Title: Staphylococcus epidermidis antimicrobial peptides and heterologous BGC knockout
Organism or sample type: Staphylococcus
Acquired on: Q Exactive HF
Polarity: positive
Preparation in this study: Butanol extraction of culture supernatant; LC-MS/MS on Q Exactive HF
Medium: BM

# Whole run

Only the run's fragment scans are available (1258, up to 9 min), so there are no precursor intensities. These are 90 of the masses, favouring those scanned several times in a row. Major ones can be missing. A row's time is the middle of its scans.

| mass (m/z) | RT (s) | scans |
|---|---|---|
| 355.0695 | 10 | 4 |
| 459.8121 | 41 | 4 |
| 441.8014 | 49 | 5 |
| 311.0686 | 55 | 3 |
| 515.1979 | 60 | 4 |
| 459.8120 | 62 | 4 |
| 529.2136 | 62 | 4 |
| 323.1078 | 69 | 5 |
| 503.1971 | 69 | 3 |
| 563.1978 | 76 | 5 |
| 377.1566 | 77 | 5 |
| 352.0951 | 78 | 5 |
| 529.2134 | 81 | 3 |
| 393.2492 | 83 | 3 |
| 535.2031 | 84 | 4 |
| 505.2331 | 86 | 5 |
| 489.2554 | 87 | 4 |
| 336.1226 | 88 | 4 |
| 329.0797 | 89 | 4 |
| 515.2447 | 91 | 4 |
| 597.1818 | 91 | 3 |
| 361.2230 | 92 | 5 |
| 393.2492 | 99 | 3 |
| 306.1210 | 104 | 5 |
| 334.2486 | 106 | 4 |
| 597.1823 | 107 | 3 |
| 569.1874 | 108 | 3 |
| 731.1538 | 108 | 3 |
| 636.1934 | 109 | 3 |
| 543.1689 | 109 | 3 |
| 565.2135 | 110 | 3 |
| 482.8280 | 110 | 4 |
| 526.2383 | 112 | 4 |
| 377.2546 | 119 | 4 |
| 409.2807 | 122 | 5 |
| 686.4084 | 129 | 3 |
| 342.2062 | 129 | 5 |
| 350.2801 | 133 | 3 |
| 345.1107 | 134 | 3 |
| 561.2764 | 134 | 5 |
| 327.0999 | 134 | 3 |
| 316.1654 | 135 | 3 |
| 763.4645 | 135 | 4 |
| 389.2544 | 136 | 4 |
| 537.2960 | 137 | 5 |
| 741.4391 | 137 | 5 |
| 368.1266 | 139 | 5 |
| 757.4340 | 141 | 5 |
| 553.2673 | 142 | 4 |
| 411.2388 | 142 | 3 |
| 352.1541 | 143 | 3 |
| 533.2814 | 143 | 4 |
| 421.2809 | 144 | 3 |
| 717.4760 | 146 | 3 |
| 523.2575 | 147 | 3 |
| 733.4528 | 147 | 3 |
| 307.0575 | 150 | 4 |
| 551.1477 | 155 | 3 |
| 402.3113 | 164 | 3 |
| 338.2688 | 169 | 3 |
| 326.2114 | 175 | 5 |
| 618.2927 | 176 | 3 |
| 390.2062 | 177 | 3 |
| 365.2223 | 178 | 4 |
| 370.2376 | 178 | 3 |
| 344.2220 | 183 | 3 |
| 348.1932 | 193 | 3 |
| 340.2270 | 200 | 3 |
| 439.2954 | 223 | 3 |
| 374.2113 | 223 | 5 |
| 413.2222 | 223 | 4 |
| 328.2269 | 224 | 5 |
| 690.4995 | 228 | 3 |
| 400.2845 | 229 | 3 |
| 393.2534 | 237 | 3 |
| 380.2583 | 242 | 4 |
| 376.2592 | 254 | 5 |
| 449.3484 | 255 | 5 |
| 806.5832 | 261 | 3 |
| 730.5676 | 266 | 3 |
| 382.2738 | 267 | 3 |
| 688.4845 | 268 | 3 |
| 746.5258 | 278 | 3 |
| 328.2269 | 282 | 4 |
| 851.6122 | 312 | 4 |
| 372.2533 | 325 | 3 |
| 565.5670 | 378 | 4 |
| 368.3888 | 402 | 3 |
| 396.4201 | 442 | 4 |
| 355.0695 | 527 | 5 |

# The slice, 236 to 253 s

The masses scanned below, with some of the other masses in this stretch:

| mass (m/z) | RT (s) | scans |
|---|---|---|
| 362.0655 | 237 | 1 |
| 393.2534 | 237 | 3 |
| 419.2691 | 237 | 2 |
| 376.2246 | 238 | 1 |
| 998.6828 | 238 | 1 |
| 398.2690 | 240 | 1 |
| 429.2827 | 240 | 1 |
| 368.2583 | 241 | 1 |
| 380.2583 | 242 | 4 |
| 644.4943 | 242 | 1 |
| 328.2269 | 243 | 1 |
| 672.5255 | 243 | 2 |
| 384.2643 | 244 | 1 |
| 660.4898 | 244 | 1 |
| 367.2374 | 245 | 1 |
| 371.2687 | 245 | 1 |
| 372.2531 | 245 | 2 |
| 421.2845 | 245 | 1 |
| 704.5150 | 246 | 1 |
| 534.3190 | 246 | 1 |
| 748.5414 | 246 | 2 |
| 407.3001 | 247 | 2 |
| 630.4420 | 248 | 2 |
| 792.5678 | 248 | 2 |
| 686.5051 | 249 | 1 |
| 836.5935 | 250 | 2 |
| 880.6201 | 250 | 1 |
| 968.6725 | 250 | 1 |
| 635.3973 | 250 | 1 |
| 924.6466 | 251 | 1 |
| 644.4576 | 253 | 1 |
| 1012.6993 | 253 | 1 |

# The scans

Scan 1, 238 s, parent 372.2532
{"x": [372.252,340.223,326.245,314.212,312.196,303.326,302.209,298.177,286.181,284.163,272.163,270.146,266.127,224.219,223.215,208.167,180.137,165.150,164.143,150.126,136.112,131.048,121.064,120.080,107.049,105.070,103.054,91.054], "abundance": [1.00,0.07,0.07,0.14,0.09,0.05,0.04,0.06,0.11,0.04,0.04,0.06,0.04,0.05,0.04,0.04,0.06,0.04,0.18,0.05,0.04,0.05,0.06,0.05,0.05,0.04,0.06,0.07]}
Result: Tentative composition C23H34NO3+. Another ion of the same compound would help confirm this.

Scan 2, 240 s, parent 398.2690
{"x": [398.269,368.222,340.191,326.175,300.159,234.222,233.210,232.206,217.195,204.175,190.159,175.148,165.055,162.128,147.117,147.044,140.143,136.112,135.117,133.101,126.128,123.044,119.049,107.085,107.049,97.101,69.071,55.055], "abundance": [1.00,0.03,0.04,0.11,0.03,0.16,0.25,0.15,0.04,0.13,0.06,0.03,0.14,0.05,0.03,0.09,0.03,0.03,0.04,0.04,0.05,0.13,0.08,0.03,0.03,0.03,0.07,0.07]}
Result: Tentative composition C25H36NO3+.
Fragment ions:
  55.055 C4H7+
  69.071 C5H9+
  97.101 C7H13+
  107.049 C7H7O+
  107.085 C8H11+
  119.049 C8H7O+
  123.044 C7H7O2+
  126.128 C8H16N+
  133.101 C10H13+
  135.117 C10H15+
  136.112 C9H14N+
  140.143 C9H18N+
  147.044 C9H7O2+
  147.117 C11H15+
  162.128 C11H16N+
  165.055 C9H9O3+
  175.148 C13H19+
  190.159 C13H20N+
  204.175 C14H22N+ (C11H14O3 lost)
  217.195 C16H25+ (C9H11NO3 lost)
  232.206 C16H26N+ (C9H10O3 lost)
  234.222 C16H28N+ (C9H8O3 lost)
  300.159 C18H22NO3+ (C7H14 lost)
  340.191 C21H26NO3+ (C4H10 lost)
  368.222 C23H30NO3+ (C2H6 lost)
  398.269 C25H36NO3+ (precursor)

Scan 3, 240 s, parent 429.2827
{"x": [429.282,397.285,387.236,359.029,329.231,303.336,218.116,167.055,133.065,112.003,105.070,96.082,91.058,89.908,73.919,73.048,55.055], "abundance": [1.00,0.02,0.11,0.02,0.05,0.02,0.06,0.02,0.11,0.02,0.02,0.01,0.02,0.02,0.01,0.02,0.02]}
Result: Tentative composition C21H42NaO7+. Another ion of the same compound would help confirm this.
Fragment ions:
  55.055 C4H7+
  105.070 C8H9+
  133.065 C9H9O+
  167.055 C5H11O6+
  329.231 C16H34NaO5+ (C5H8O2 lost)
  387.236 C18H36NaO7+ (C3H6 lost)
  429.282 C21H42NaO7+ (precursor)

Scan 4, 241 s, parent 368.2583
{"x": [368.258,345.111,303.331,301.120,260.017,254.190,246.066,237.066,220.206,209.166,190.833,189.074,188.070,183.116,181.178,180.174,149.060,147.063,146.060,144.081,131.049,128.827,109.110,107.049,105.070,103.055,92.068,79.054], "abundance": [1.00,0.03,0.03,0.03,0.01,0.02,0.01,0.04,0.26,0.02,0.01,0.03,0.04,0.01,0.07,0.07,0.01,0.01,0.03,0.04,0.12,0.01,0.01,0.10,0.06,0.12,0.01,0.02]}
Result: C24H34NO2+; most likely C24H33NO2 as [M+H]+. No structure assigned.
Fragment ions:
  79.054 C6H7+
  103.055 C8H7+
  105.070 C8H9+
  107.049 C7H7O+
  131.049 C9H7O+
  144.081 C10H10N+
  146.060 C9H8NO+
  149.060 C9H9O2+
  188.070 C11H10NO2+ (C13H24 lost)
  220.206 C15H26N+ (C9H8O2 lost)
  368.258 C24H34NO2+ (precursor)

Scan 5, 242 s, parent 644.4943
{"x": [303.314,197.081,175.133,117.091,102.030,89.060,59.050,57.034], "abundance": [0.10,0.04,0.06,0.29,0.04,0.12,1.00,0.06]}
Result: [M+NH4]+ of C32H66O11; best candidate, uncertain: CCOC(C)COC(C)COC(C)COC(C)COC(C)COC(C)COC(C)COC(C)COC(C)COC(C)CO. Class: Organooxygen compounds.
Fragment ions:
  57.034 C3H5O+
  59.050 C3H7O+
  89.060 C4H9O2+
  117.091 C6H13O2+
  175.133 C9H19O3+
  197.081 C10H13O4+
Structure candidates for C32H66O11 [M+NH4]+, most likely first:
  CCOC(C)COC(C)COC(C)COC(C)COC(C)COC(C)COC(C)COC(C)COC(C)COC(C)CO, p=0.61
  none of these, p=0.39

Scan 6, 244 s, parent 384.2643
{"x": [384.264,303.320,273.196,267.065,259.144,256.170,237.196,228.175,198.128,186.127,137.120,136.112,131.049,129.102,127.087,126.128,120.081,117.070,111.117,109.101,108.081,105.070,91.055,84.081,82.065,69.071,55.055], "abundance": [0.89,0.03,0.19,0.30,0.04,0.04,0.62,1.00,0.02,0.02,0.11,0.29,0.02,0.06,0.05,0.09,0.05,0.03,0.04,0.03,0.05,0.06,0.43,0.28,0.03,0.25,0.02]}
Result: Tentative composition C23H34N3O2+.
Fragment ions:
  69.071 C5H9+
  84.081 C5H10N+
  91.055 C7H7+
  105.070 C8H9+
  108.081 C7H10N+
  120.081 C8H10N+
  126.128 C8H16N+
  127.087 C6H11N2O+
  129.102 C6H13N2O+
  136.112 C9H14N+
  228.175 C16H22N+ (C7H12N2O2 lost)
  237.196 C14H25N2O+ (C9H9NO lost)
  256.170 C17H22NO+ (C6H12N2O lost)
  259.144 C15H19N2O2+ (C8H15N lost)
  273.196 C17H25N2O+ (C6H9NO lost)
  384.264 C23H34N3O2+ (precursor)

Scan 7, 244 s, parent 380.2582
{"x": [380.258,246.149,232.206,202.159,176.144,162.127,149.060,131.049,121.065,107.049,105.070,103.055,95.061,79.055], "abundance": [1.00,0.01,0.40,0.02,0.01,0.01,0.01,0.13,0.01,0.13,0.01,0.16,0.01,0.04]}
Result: The ion is C25H34NO2+.
Fragment ions:
  79.055 C6H7+
  103.055 C8H7+
  107.049 C7H7O+
  131.049 C9H7O+
  202.159 C14H20N+ (C11H14O2 lost)
  232.206 C16H26N+ (C9H8O2 lost)
  380.258 C25H34NO2+ (precursor)

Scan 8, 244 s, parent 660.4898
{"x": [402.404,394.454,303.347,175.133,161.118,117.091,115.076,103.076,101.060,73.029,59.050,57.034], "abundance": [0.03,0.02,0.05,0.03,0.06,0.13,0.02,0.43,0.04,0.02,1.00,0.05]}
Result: C32H70NO12+; most likely C32H66O12 as [M+NH4]+. No structure assigned. Class: Organooxygen compounds.
Fragment ions:
  57.034 C3H5O+
  59.050 C3H7O+
  103.076 C5H11O2+
  117.091 C6H13O2+
  161.118 C8H17O3+

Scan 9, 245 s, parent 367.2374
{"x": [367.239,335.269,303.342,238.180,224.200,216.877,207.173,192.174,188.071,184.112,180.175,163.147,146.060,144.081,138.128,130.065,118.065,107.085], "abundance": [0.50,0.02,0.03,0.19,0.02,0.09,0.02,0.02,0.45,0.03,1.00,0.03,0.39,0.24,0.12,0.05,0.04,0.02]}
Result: C23H31N2O2+; most likely C23H30N2O2 as [M+H]+. No structure assigned.
Fragment ions:
  130.065 C9H8N+
  138.128 C9H16N+
  144.081 C10H10N+
  146.060 C9H8NO+
  180.175 C12H22N+ (C11H9NO2 lost)
  188.071 C11H10NO2+ (C12H21N lost)
  238.180 C14H24NO2+ (C9H7N lost)
  367.239 C23H31N2O2+ (precursor)

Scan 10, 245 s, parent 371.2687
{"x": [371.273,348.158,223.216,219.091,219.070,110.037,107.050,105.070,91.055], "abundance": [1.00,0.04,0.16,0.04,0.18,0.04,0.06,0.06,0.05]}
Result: Tentative composition C23H35N2O2+. This scan alone may not settle the call.

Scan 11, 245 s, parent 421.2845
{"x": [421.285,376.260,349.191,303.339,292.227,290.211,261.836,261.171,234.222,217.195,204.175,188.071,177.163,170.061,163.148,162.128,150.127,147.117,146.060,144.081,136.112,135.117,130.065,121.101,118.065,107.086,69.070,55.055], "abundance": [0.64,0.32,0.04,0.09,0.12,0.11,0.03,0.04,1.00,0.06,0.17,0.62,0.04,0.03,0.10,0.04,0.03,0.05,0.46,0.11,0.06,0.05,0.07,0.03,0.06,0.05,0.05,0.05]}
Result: The ion is C27H37N2O2+.
Fragment ions:
  55.055 C4H7+
  69.070 C5H9+
  107.086 C8H11+
  118.065 C8H8N+
  130.065 C9H8N+
  135.117 C10H15+
  136.112 C9H14N+
  144.081 C10H10N+
  146.060 C9H8NO+
  147.117 C11H15+
  162.128 C11H16N+
  163.148 C12H19+
  188.071 C11H10NO2+
  204.175 C14H22N+
  217.195 C16H25+
  234.222 C16H28N+ (C11H9NO2 lost)
  349.191 C22H25N2O2+ (C5H12 lost)
  421.285 C27H37N2O2+ (precursor)

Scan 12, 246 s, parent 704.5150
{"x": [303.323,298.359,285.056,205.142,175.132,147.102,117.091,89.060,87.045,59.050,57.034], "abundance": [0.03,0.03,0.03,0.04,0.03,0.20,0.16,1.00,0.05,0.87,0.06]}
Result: C34H74NO13+; most likely C34H70O13 as [M+NH4]+. No structure assigned. This scan alone may not settle the call.
Fragment ions:
  57.034 C3H5O+
  59.050 C3H7O+
  87.045 C4H7O2+
  89.060 C4H9O2+
  117.091 C6H13O2+
  147.102 C7H15O3+

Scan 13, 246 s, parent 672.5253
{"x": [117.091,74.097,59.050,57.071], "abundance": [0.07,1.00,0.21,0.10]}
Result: By mass alone: 117.091 C6H13O2+, 74.097 C4H12N+. No formula scored well. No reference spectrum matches.

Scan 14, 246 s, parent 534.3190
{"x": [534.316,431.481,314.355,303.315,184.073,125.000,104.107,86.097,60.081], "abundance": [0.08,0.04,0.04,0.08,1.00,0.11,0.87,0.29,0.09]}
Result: Probably PC 18:2, C26H48NO8P, as [M+H]+.
Fragment ions:
  60.081 C3H10N+
  86.097 C5H12N+
  104.107 C5H14NO+
  125.000 C2H6O4P+
  184.073 C5H15NO4P+
  534.316 C26H49NO8P+ (precursor)

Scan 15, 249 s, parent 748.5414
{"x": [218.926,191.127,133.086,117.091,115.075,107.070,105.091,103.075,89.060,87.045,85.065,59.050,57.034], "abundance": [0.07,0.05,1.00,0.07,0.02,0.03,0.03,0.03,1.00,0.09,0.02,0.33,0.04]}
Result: Tentative composition C36H78NO14+.
Fragment ions:
  57.034 C3H5O+
  59.050 C3H7O+
  87.045 C4H7O2+
  89.060 C4H9O2+
  117.091 C6H13O2+
  133.086 C6H13O3+
  191.127 C9H19O4+

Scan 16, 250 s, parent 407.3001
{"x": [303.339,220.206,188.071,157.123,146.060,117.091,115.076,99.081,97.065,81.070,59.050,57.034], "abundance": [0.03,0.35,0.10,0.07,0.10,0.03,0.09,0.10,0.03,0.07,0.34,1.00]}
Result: [M+H]+ of C21H42O7; a weak lead is C=CCOCC(C)OCC(C)OCC(C)OCC(C)OCC(C)OCC(C)O or something close to it.
Fragment ions:
  57.034 C3H5O+
  59.050 C3H7O+
  81.070 C6H9+
  99.081 C6H11O+
  115.076 C6H11O2+
  157.123 C9H17O2+
Structure candidates, most likely first:
  C=CCOCC(C)OCC(C)OCC(C)OCC(C)OCC(C)OCC(C)O as [M+H]+, p=0.42
  PPG (7), CC(O)COC(C)COC(C)COC(C)COC(C)COC(C)COC(C)CO as [M+H-H2O]+, p=0.09
  none of these, p=0.49

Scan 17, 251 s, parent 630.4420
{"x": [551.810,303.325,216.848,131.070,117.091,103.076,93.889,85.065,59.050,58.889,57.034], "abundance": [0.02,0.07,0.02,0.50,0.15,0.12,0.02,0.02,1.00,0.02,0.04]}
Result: C30H64NO12+; most likely C30H60O12 as [M+NH4]+. No structure assigned.
Fragment ions:
  59.050 C3H7O+
  103.076 C5H11O2+
  117.091 C6H13O2+
  131.070 C6H11O3+
Structure candidates for C30H60O12 [M+NH4]+, most likely first:
  CC(O)COC(C)COC(C)COC(C)COC(C)COC(C)COC(C)COC(C)COC(C)COC(C)C(=O)O (in silico), p=0.11
  CC(O)COC(C)COC(C)COC(C)COC(C)COC(C)COC(C)COC(C)COC(C)COCCC(=O)O, p=0.04
  none of these, p=0.85

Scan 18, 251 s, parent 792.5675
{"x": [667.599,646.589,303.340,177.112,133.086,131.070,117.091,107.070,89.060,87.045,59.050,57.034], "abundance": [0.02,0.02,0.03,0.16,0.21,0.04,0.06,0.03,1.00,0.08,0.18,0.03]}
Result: By mass alone: 133.086 C6H13O3+, 117.091 C6H13O2+, 89.060 C4H9O2+, 87.045 C4H7O2+. Commonly read as 133.086 (polyethylene glycol unit), 89.060 (polyethylene glycol unit), though other structures fit. No formula scored well. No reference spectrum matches.

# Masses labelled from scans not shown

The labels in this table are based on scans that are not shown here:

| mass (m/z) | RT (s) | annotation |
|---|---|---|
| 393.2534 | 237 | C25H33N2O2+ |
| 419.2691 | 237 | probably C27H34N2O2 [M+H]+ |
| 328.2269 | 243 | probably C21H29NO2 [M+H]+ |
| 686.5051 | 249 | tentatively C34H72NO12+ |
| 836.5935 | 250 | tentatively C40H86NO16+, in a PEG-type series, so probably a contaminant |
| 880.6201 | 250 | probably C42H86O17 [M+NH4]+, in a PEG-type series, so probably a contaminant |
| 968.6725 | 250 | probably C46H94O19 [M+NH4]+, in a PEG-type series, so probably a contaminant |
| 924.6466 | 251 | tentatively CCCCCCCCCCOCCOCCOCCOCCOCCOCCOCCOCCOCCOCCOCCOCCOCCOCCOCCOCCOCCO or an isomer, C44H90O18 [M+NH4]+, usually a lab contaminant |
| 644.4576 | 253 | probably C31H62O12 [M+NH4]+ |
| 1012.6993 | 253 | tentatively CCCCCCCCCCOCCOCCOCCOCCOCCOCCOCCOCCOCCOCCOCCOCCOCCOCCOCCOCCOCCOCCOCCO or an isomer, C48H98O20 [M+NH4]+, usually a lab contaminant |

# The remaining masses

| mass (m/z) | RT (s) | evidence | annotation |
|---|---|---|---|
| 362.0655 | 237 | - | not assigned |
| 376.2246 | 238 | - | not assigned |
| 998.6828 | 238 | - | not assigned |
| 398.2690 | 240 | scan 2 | tentatively C25H36NO3+ |
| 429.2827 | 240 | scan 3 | tentatively C21H42NaO7+ |
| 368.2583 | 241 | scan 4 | probably C24H33NO2 [M+H]+ |
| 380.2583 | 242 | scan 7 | C25H34NO2+ |
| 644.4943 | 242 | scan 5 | tentatively CCOC(C)COC(C)COC(C)COC(C)COC(C)COC(C)COC(C)COC(C)COC(C)COC(C)CO, C32H66O11 [M+NH4]+, usually a lab contaminant |
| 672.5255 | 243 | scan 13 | not assigned |
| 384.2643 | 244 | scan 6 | tentatively C23H34N3O2+ |
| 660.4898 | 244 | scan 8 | probably C32H66O12 [M+NH4]+, in a PEG-type series, so probably a contaminant |
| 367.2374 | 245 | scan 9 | probably C23H30N2O2 [M+H]+ |
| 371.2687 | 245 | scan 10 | tentatively C23H35N2O2+ |
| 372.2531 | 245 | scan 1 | tentatively C23H34NO3+ |
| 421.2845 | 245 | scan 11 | C27H37N2O2+ |
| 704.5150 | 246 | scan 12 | probably C34H70O13 [M+NH4]+, in a PEG-type series, so probably a contaminant |
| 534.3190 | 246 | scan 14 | likely PC 18:2, C26H48NO8P [M+H]+ |
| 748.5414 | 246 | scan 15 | tentatively C36H78NO14+, in a PEG-type series, so probably a contaminant |
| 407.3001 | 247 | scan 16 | tentatively C=CCOCC(C)OCC(C)OCC(C)OCC(C)OCC(C)OCC(C)O or an isomer, C21H42O7 [M+H]+, usually a lab contaminant |
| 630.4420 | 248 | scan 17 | probably C30H60O12 [M+NH4]+ |
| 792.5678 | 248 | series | likely a PEG-type polymer or detergent, in a series with steps of C2H4O |
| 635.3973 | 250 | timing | probably [M+Na]+ of the molecule that gives 630.4420 (C30H60O12) |

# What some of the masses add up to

- At 248 s, 2 masses probably come from one molecule, C30H60O12: 630.4420 [M+NH4]+ and 635.3973 [M+Na]+.